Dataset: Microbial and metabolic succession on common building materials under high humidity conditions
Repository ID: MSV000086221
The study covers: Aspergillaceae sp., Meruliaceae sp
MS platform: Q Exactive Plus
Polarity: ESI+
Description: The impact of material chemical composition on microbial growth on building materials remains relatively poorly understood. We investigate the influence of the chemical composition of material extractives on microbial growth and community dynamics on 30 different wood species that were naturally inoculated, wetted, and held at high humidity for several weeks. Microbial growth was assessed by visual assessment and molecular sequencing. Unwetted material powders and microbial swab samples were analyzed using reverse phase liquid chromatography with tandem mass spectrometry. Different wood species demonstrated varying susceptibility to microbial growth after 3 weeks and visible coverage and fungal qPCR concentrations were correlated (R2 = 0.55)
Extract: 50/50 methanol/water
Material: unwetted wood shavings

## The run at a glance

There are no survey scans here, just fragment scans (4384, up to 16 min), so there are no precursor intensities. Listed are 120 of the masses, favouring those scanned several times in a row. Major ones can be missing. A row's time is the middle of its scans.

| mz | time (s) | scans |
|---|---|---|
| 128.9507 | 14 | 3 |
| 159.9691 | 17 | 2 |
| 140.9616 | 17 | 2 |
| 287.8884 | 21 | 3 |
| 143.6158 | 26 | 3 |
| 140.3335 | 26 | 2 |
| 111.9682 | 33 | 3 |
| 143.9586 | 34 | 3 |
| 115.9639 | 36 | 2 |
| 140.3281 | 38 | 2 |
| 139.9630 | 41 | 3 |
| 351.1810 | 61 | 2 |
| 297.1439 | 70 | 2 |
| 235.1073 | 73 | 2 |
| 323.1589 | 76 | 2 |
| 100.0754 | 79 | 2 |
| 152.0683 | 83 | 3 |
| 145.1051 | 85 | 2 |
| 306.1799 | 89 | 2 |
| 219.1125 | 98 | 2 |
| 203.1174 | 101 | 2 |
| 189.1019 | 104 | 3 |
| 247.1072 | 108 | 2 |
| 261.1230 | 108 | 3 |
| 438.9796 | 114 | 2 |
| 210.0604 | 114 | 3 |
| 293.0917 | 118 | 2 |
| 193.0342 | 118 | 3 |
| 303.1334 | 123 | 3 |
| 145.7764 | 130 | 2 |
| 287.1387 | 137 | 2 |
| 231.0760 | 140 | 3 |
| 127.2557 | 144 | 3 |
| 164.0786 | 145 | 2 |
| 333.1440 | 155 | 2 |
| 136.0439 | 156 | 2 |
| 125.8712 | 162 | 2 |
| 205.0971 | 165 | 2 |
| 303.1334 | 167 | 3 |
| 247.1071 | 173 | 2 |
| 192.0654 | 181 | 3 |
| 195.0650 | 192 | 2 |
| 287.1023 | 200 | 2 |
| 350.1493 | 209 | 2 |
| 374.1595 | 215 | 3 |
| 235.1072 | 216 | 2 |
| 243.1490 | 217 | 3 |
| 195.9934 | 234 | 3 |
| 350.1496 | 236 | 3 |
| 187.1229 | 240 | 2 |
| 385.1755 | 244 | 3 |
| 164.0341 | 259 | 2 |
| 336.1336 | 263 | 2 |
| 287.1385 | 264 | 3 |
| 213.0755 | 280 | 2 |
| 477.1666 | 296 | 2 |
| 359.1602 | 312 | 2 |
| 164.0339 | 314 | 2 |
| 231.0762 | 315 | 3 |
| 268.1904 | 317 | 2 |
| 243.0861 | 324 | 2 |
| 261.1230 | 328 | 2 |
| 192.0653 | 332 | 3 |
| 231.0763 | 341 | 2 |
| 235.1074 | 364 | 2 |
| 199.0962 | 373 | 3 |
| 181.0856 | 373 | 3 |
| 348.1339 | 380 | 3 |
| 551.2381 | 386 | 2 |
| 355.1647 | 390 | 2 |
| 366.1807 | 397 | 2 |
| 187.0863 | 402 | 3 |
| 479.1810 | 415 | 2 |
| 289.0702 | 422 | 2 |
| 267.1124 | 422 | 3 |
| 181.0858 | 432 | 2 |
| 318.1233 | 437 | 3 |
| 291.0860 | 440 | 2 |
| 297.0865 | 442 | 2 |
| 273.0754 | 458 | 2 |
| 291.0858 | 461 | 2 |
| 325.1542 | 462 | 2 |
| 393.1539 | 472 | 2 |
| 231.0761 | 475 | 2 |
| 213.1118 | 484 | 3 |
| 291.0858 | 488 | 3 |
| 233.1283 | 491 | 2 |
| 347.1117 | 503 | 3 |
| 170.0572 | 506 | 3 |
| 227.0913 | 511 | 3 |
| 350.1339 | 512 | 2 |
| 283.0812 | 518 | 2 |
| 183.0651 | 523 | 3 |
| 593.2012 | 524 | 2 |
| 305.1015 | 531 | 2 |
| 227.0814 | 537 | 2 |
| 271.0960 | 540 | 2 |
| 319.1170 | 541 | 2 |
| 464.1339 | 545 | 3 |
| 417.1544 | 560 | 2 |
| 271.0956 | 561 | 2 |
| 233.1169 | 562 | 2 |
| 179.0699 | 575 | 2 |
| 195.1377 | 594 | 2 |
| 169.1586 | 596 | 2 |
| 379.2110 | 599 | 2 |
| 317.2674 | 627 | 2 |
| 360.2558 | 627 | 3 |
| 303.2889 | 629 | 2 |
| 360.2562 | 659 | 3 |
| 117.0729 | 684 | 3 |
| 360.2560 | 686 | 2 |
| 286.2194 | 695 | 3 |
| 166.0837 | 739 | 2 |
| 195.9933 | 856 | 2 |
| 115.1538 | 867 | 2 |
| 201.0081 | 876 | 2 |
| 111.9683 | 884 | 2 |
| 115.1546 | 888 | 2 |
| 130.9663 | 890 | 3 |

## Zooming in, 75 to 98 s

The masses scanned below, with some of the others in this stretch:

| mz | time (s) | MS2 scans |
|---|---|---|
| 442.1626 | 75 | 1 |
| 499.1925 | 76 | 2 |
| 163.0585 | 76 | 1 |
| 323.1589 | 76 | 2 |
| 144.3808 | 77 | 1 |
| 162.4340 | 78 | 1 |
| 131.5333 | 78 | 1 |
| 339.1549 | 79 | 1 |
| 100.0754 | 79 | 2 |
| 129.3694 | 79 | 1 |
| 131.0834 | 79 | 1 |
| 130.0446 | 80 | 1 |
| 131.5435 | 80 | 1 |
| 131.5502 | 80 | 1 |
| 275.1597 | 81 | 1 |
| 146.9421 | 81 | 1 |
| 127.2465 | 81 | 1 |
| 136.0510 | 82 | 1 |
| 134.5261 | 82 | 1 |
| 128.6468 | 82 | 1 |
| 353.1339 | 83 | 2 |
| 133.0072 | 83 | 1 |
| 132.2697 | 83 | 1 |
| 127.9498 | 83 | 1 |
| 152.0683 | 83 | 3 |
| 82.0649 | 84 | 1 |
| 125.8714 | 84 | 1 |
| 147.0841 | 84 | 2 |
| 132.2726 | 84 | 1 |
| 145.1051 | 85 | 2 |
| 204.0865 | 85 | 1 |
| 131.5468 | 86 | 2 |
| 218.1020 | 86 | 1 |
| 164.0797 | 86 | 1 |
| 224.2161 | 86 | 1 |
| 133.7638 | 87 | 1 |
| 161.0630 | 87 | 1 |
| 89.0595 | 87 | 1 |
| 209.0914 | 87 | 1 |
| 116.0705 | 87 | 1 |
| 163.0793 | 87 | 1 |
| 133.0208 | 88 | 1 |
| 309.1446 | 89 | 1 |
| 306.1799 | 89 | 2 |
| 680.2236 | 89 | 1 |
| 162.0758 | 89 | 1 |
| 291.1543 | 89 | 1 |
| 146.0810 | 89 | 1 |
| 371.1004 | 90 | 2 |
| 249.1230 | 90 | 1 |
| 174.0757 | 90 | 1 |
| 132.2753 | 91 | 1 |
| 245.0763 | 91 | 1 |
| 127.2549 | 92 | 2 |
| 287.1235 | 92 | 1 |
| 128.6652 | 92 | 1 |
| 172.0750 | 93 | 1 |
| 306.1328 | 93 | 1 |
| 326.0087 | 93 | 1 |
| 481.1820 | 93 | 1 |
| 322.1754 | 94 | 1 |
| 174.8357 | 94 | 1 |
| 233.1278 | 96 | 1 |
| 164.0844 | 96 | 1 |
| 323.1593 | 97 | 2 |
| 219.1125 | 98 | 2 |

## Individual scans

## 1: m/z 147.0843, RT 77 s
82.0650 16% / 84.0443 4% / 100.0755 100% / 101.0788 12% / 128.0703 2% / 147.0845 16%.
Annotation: C6H12NO3+; most likely C6H11NO3 as [M+H]+. No structure assigned. (p = 0.93) Likely class: Carboxylic acids and derivatives. The selected precursor is its M+1 isotope peak.

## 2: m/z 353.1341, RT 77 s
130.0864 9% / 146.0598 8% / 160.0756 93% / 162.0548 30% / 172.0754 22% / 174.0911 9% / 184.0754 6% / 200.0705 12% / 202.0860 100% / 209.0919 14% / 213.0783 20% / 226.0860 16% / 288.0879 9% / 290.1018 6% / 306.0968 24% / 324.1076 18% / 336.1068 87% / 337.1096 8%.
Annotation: Composition C16H21N2O7+; not identified further. (p = 1.00).
Peak assignments: 130.0864 C6H12NO2+ | 146.0598 C9H8NO+ | 160.0756 C10H10NO+ | 162.0548 C9H8NO2+ | 172.0754 C11H10NO+ | 174.0911 C11H12NO+ | 184.0754 C12H10NO+ | 200.0705 C12H10NO2+ | 202.0860 C12H12NO2+ | 209.0919 C10H13N2O3+ | 213.0783 C13H11NO2+• | 226.0860 C14H12NO2+ | 290.1018 C15H16NO5+ (CH5NO2 lost) | 306.0968 C15H16NO6+ (CH5NO lost) | 324.1076 C15H18NO7+ (CH3N lost) | 336.1068 C16H18NO7+ (NH3 lost)

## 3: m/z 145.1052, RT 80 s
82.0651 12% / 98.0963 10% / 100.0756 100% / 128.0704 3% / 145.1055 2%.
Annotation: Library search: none. Formula: undetermined.

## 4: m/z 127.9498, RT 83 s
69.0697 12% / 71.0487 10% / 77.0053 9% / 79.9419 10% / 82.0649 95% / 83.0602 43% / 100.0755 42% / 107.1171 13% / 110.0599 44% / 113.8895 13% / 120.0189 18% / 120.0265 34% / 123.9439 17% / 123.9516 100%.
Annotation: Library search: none. Formula: undetermined.

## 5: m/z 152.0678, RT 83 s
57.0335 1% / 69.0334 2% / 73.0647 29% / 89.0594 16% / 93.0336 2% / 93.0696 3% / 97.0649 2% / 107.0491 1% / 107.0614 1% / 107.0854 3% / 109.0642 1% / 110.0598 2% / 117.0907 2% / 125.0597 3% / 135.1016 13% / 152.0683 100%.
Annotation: Ion formula probably C6H11NNaO2+. (p = 0.63).
Peak assignments: 57.0335 C3H5O+ (C3H6NNaO lost) | 69.0334 C4H5O+ (C2H6NNaO lost) | 73.0647 C4H9O+ (C2H2NNaO lost) | 89.0594 C4H9O2+ (C2H2NNa lost) | 93.0336 C6H5O+ | 97.0649 C6H9O+ (H2NNaO lost) | 110.0598 C6H8NO+ | 152.0683 C6H11NNaO2+ precursor

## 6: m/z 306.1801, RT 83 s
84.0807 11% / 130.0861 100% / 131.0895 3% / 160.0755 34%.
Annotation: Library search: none. Formula candidates: C16H24N3O3+ 0.71. The first would be C16H23N3O3 as [M+H]+. Under C16H24N3O3+: assigned ions: 160.0755 C10H10NO+, 130.0861 C6H12NO2+, 84.0807 C5H10N+.

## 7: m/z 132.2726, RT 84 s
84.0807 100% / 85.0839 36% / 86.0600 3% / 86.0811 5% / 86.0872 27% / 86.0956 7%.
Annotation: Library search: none. Formula: undetermined.

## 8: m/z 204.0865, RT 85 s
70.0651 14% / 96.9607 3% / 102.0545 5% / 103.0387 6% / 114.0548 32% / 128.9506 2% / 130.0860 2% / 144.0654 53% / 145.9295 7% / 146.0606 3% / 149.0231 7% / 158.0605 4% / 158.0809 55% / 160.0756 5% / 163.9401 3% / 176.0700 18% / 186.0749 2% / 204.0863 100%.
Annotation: Composition C8H14NO5+; not identified further. (p = 1.00).
Peak assignments: 70.0651 C4H8N+ | 102.0545 C4H8NO2+ | 103.0387 C4H7O3+ | 114.0548 C5H8NO2+ (C3H6O3 lost) | 130.0860 C6H12NO2+ (C2H2O3 lost) | 144.0654 C6H10NO3+ (C2H4O2 lost) | 158.0809 C7H12NO3+ (CH2O2 lost) | 186.0749 C8H12NO4+ (H2O lost) | 204.0863 C8H14NO5+ precursor

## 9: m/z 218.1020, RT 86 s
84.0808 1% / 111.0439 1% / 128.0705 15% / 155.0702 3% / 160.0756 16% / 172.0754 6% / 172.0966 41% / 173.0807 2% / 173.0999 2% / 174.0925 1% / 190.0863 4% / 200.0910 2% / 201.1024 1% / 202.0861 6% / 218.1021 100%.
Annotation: C9H16NO5+; most likely C9H15NO5 as [M+H]+. No structure assigned. (p = 0.79). Likely class: Carboxylic acids and derivatives.
Peak assignments: 128.0705 C6H10NO2+ (C3H6O3 lost) | 155.0702 C8H11O3+ (CH5NO2 lost) | 172.0966 C8H14NO3+ (CH2O2 lost) | 200.0910 C9H14NO4+ (H2O lost) | 218.1021 C9H16NO5+ precursor

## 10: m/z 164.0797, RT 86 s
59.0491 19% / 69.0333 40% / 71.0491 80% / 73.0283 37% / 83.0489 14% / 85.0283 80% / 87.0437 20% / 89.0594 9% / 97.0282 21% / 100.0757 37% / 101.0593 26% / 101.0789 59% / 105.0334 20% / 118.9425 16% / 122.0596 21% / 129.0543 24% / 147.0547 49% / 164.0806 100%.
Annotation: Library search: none. Formula: undetermined. Small ions: 100.0757 C5H10NO+, 89.0594 C4H9O2+, 87.0437 C4H7O2+, 85.0283 C4H5O2+, 83.0489 C5H7O+, 71.0491 C4H7O+, 69.0333 C4H5O+, 59.0491 C3H7O+.

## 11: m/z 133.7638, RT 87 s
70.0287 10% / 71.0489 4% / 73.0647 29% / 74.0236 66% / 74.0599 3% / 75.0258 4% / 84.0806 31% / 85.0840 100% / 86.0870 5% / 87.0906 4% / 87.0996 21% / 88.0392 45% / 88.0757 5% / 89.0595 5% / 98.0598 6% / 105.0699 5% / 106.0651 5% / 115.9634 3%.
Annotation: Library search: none. Formula: undetermined.

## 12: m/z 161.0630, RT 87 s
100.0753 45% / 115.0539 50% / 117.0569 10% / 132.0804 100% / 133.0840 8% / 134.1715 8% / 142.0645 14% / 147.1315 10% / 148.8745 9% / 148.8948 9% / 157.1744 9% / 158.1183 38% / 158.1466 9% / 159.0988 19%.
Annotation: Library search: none. Formula: undetermined.

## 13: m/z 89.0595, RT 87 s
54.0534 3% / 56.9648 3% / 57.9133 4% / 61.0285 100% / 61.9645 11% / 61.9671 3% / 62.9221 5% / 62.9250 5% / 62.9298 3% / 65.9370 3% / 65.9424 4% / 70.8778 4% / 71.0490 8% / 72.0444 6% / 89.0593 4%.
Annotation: Composition C4H9O2+; not identified further. (p = 0.92).
Possible structures for C4H8O2 [M+H]+ (probability): Ethyl acetate, CCOC(C)=O 18% | Isopropyl formate, CC(C)OC=O 6% | none of these 76%
Peak assignments: 61.0285 C2H5O2+ (C2H4 lost) | 71.0490 C4H7O+ (H2O lost) | 89.0593 C4H9O2+ precursor

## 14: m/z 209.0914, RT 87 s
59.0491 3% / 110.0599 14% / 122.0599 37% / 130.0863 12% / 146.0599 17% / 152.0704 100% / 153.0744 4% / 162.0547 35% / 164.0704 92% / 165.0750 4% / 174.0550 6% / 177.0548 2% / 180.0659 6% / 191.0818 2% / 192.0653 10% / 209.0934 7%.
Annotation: Composition C10H13N2O3+; not identified further. (p = 1.00).
Possible structures for C10H12N2O3 [M+H]+ (probability): Formyl-5-hydroxykynurenamine, NCCC(=O)c1cc(O)ccc1NC=O 25% | none of these 75%
Peak assignments: 110.0599 C6H8NO+ (C4H5NO2 lost) | 122.0599 C7H8NO+ (C3H5NO2 lost) | 146.0599 C9H8NO+ (CH5NO2 lost) | 152.0704 C8H10NO2+ (C2H3NO lost) | 162.0547 C9H8NO2+ (CH5NO lost) | 164.0704 C9H10NO2+ (CH3NO lost) | 174.0550 C10H8NO2+ (H2O + NH3 lost) | 180.0659 C9H10NO3+ (CH3N lost) | 192.0653 C10H10NO3+ (NH3 lost) | 209.0934 C10H13N2O3+ precursor

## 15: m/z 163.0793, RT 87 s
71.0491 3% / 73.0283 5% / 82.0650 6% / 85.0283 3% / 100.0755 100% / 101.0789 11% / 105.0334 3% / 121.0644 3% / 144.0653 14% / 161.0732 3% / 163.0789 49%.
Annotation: Composition C6H12NO4+; not identified further. The selected precursor is its M+1 isotope peak. (p = 0.97)

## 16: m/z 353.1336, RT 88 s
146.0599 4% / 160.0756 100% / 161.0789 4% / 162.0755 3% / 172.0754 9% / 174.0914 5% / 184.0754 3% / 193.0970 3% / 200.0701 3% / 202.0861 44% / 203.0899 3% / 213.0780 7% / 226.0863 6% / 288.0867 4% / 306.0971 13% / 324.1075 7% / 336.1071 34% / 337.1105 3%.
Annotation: Composition C16H21N2O7+; not identified further. (p = 1.00).
Peak assignments: 160.0756 C10H10NO+ | 172.0754 C11H10NO+ | 174.0914 C11H12NO+ | 202.0861 C12H12NO2+ | 226.0863 C14H12NO2+ | 288.0867 C15H14NO5+ | 306.0971 C15H16NO6+ (CH5NO lost) | 324.1075 C15H18NO7+ (CH3N lost) | 336.1071 C16H18NO7+ (NH3 lost)

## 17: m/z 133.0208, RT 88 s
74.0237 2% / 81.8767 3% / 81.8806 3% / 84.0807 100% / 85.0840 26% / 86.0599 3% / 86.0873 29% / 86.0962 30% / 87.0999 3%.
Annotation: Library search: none. Formula: undetermined.

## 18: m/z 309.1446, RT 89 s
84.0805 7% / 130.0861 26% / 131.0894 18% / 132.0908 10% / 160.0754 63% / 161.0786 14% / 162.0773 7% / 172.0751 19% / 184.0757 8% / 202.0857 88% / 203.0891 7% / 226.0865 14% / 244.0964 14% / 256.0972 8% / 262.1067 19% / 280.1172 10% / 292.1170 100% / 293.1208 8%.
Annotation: C15H21N2O5+; most likely C15H20N2O5 as [M+H]+. No structure assigned. (p = 0.93).
Peak assignments: 84.0805 C5H10N+ | 130.0861 C6H12NO2+ | 160.0754 C10H10NO+ | 172.0751 C11H10NO+ | 184.0757 C12H10NO+ | 202.0857 C12H12NO2+ | 226.0865 C14H12NO2+ | 244.0964 C14H14NO3+ | 256.0972 C15H14NO3+ (2 H2O + NH3 lost) | 262.1067 C14H16NO4+ (CH5NO lost) | 280.1172 C14H18NO5+ (CH3N lost) | 292.1170 C15H18NO5+ (NH3 lost)

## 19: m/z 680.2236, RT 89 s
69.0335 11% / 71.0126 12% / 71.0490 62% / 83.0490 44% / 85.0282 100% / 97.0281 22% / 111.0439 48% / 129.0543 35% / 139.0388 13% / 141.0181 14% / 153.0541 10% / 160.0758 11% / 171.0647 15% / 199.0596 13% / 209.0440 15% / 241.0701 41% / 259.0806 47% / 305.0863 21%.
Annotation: Composition C24H42NO21+; not identified further. (p = 0.99).
Peak assignments: 69.0335 C4H5O+ | 71.0126 C3H3O2+ | 71.0490 C4H7O+ | 83.0490 C5H7O+ | 85.0282 C4H5O2+ | 97.0281 C5H5O2+ | 111.0439 C6H7O2+ | 129.0543 C6H9O3+ | 139.0388 C7H7O3+ | 141.0181 C6H5O4+ | 153.0541 C8H9O3+ | 160.0758 C10H10NO+ | 171.0647 C8H11O4+ | 199.0596 C9H11O5+ | 209.0440 C10H9O5+ | 241.0701 C11H13O6+ | 259.0806 C11H15O7+ | 305.0863 C12H17O9+

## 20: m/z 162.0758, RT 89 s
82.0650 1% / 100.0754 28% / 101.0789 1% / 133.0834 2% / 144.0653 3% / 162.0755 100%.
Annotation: Composition C6H12NO4+; not identified further. (p = 0.99).
Peak assignments: 100.0754 C5H10NO+ (CH2O3 lost) | 144.0653 C6H10NO3+ (H2O lost) | 162.0755 C6H12NO4+ precursor

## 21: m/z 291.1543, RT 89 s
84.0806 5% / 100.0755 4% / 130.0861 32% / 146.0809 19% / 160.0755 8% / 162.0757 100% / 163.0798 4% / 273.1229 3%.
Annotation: Ion formula probably C12H23N2O6+. This spectrum alone may not be enough to confirm it. (p = 0.60).
Peak assignments: 84.0806 C5H10N+ | 130.0861 C6H12NO2+ | 146.0809 C6H12NO3+ | 160.0755 C10H10NO+ | 162.0757 C6H12NO4+

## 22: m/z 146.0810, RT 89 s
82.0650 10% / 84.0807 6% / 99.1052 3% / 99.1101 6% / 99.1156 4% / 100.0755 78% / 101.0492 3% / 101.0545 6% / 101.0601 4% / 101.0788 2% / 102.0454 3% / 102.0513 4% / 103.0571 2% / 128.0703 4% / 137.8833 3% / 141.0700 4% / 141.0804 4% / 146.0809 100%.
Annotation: C6H12NO3+; most likely C6H11NO3 as [M+H]+. No structure assigned. (p = 0.89). Likely class: Carboxylic acids and derivatives.
Peak assignments: 82.0650 C5H8N+ (CH2O2 + H2O lost) | 84.0807 C5H10N+ (CH2O3 lost) | 100.0755 C5H10NO+ (CH2O2 lost) | 101.0601 C5H9O2+ (CH3NO lost) | 128.0703 C6H10NO2+ (H2O lost) | 146.0809 C6H12NO3+ precursor

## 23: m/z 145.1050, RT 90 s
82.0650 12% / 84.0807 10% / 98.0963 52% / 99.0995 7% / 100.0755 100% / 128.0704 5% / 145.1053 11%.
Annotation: Ion formula probably C7H14NO2+. The selected precursor is its M+1 isotope peak. (p = 0.58)

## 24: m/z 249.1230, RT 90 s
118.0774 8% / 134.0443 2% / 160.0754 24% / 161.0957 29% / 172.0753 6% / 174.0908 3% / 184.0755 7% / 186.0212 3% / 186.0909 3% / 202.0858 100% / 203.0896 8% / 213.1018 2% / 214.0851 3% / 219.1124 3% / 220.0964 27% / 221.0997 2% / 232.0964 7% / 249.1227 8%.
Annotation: Composition C13H17N2O3+; not identified further. (p = 1.00).
Peak assignments: 160.0754 C10H10NO+ (C3H7NO2 lost) | 161.0957 C11H13O+ (C2H4N2O2 lost) | 172.0753 C11H10NO+ (C2H7NO2 lost) | 184.0755 C12H10NO+ | 202.0858 C12H12NO2+ (CH5NO lost) | 220.0964 C12H14NO3+ (CH3N lost) | 232.0964 C13H14NO3+ (NH3 lost) | 249.1227 C13H17N2O3+ precursor

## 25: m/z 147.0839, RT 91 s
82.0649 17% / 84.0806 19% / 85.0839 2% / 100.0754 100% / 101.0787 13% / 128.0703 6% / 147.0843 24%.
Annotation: C6H12NO3+; most likely C6H11NO3 as [M+H]+. No structure assigned. (p = 0.82) Likely class: Carboxylic acids and derivatives. The selected precursor is its M+1 isotope peak.

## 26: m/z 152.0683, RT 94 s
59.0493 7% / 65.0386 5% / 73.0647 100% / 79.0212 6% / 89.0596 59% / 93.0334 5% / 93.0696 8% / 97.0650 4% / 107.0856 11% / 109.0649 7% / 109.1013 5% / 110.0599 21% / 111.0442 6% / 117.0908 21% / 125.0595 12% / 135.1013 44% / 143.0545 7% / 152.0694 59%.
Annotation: Ion formula probably C6H11NNaO2+. (p = 0.63).
Peak assignments: 59.0493 C3H7O+ (C3H4NNaO lost) | 65.0386 C5H5+ | 73.0647 C4H9O+ (C2H2NNaO lost) | 89.0596 C4H9O2+ (C2H2NNa lost) | 93.0334 C6H5O+ | 97.0650 C6H9O+ (H2NNaO lost) | 110.0599 C6H8NO+ | 111.0442 C6H7O2+ | 152.0694 C6H11NNaO2+ precursor

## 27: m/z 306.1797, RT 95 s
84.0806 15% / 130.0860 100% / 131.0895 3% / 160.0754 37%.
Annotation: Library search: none. Formula candidates: C16H24N3O3+ 0.19. Small ions: 130.0860 C6H12NO2+, 84.0806 C5H10N+. Possible markers: 84.0806 (lysine or pipecolate immonium).

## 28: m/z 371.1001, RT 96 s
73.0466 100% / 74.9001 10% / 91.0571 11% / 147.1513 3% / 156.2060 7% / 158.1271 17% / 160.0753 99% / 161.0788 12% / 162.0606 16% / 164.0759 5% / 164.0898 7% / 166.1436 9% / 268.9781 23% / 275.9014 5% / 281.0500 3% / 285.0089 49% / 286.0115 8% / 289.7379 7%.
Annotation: Reads as siloxane background ion. (p = 0.95)

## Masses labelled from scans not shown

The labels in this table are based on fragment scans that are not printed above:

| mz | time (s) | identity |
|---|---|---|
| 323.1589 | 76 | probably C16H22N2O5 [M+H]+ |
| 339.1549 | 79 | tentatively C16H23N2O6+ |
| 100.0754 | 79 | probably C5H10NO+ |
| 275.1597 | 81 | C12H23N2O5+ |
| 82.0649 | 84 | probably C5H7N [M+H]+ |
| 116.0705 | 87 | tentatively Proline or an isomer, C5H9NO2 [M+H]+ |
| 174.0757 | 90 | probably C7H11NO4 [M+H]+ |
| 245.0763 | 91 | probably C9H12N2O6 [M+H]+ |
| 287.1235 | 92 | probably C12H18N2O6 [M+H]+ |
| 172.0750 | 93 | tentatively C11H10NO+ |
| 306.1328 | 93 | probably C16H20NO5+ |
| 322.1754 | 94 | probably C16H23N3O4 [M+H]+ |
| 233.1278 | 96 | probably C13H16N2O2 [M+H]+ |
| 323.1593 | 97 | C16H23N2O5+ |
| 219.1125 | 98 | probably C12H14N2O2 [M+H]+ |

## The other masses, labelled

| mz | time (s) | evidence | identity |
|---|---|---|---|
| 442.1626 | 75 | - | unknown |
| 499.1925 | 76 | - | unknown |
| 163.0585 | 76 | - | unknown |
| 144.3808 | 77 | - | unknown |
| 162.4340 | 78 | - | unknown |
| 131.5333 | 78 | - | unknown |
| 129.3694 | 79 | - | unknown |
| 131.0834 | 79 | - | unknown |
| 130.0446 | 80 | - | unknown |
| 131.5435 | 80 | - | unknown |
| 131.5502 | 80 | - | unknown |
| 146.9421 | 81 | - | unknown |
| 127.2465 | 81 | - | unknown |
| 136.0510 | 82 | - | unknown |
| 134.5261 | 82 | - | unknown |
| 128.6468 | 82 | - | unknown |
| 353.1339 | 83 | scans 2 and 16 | C16H21N2O7+ |
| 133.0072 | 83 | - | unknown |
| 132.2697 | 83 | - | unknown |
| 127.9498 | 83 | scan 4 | unknown |
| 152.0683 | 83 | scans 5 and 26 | tentatively C6H11NNaO2+ |
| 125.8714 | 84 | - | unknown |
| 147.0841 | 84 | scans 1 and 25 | perhaps an isotope peak of C6H12NO3+ |
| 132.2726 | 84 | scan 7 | unknown |
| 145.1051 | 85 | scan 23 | perhaps an isotope peak of C7H14NO2+ |
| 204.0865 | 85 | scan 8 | C8H14NO5+ |
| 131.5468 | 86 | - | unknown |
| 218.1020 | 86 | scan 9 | probably C9H15NO5 [M+H]+ |
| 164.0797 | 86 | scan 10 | unknown |
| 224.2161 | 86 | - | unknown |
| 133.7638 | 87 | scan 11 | unknown |
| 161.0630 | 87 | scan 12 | unknown |
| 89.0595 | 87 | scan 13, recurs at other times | C4H9O2+ (perhaps background, or a peak's tail) |
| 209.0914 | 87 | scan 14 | C10H13N2O3+ |
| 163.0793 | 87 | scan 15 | perhaps an isotope peak of C6H12NO4+ |
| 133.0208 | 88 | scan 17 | unknown |
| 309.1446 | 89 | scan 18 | probably C15H20N2O5 [M+H]+ |
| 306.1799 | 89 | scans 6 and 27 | unknown |
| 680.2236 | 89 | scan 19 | C24H42NO21+ |
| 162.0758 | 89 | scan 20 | C6H12NO4+ |
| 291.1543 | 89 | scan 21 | tentatively C12H23N2O6+ |
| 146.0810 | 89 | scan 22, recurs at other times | probably C6H11NO3 [M+H]+ (perhaps background, or a peak's tail) |
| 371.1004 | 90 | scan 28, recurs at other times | probably a siloxane background ion (perhaps background, or a peak's tail) |
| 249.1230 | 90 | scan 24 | C13H17N2O3+ |
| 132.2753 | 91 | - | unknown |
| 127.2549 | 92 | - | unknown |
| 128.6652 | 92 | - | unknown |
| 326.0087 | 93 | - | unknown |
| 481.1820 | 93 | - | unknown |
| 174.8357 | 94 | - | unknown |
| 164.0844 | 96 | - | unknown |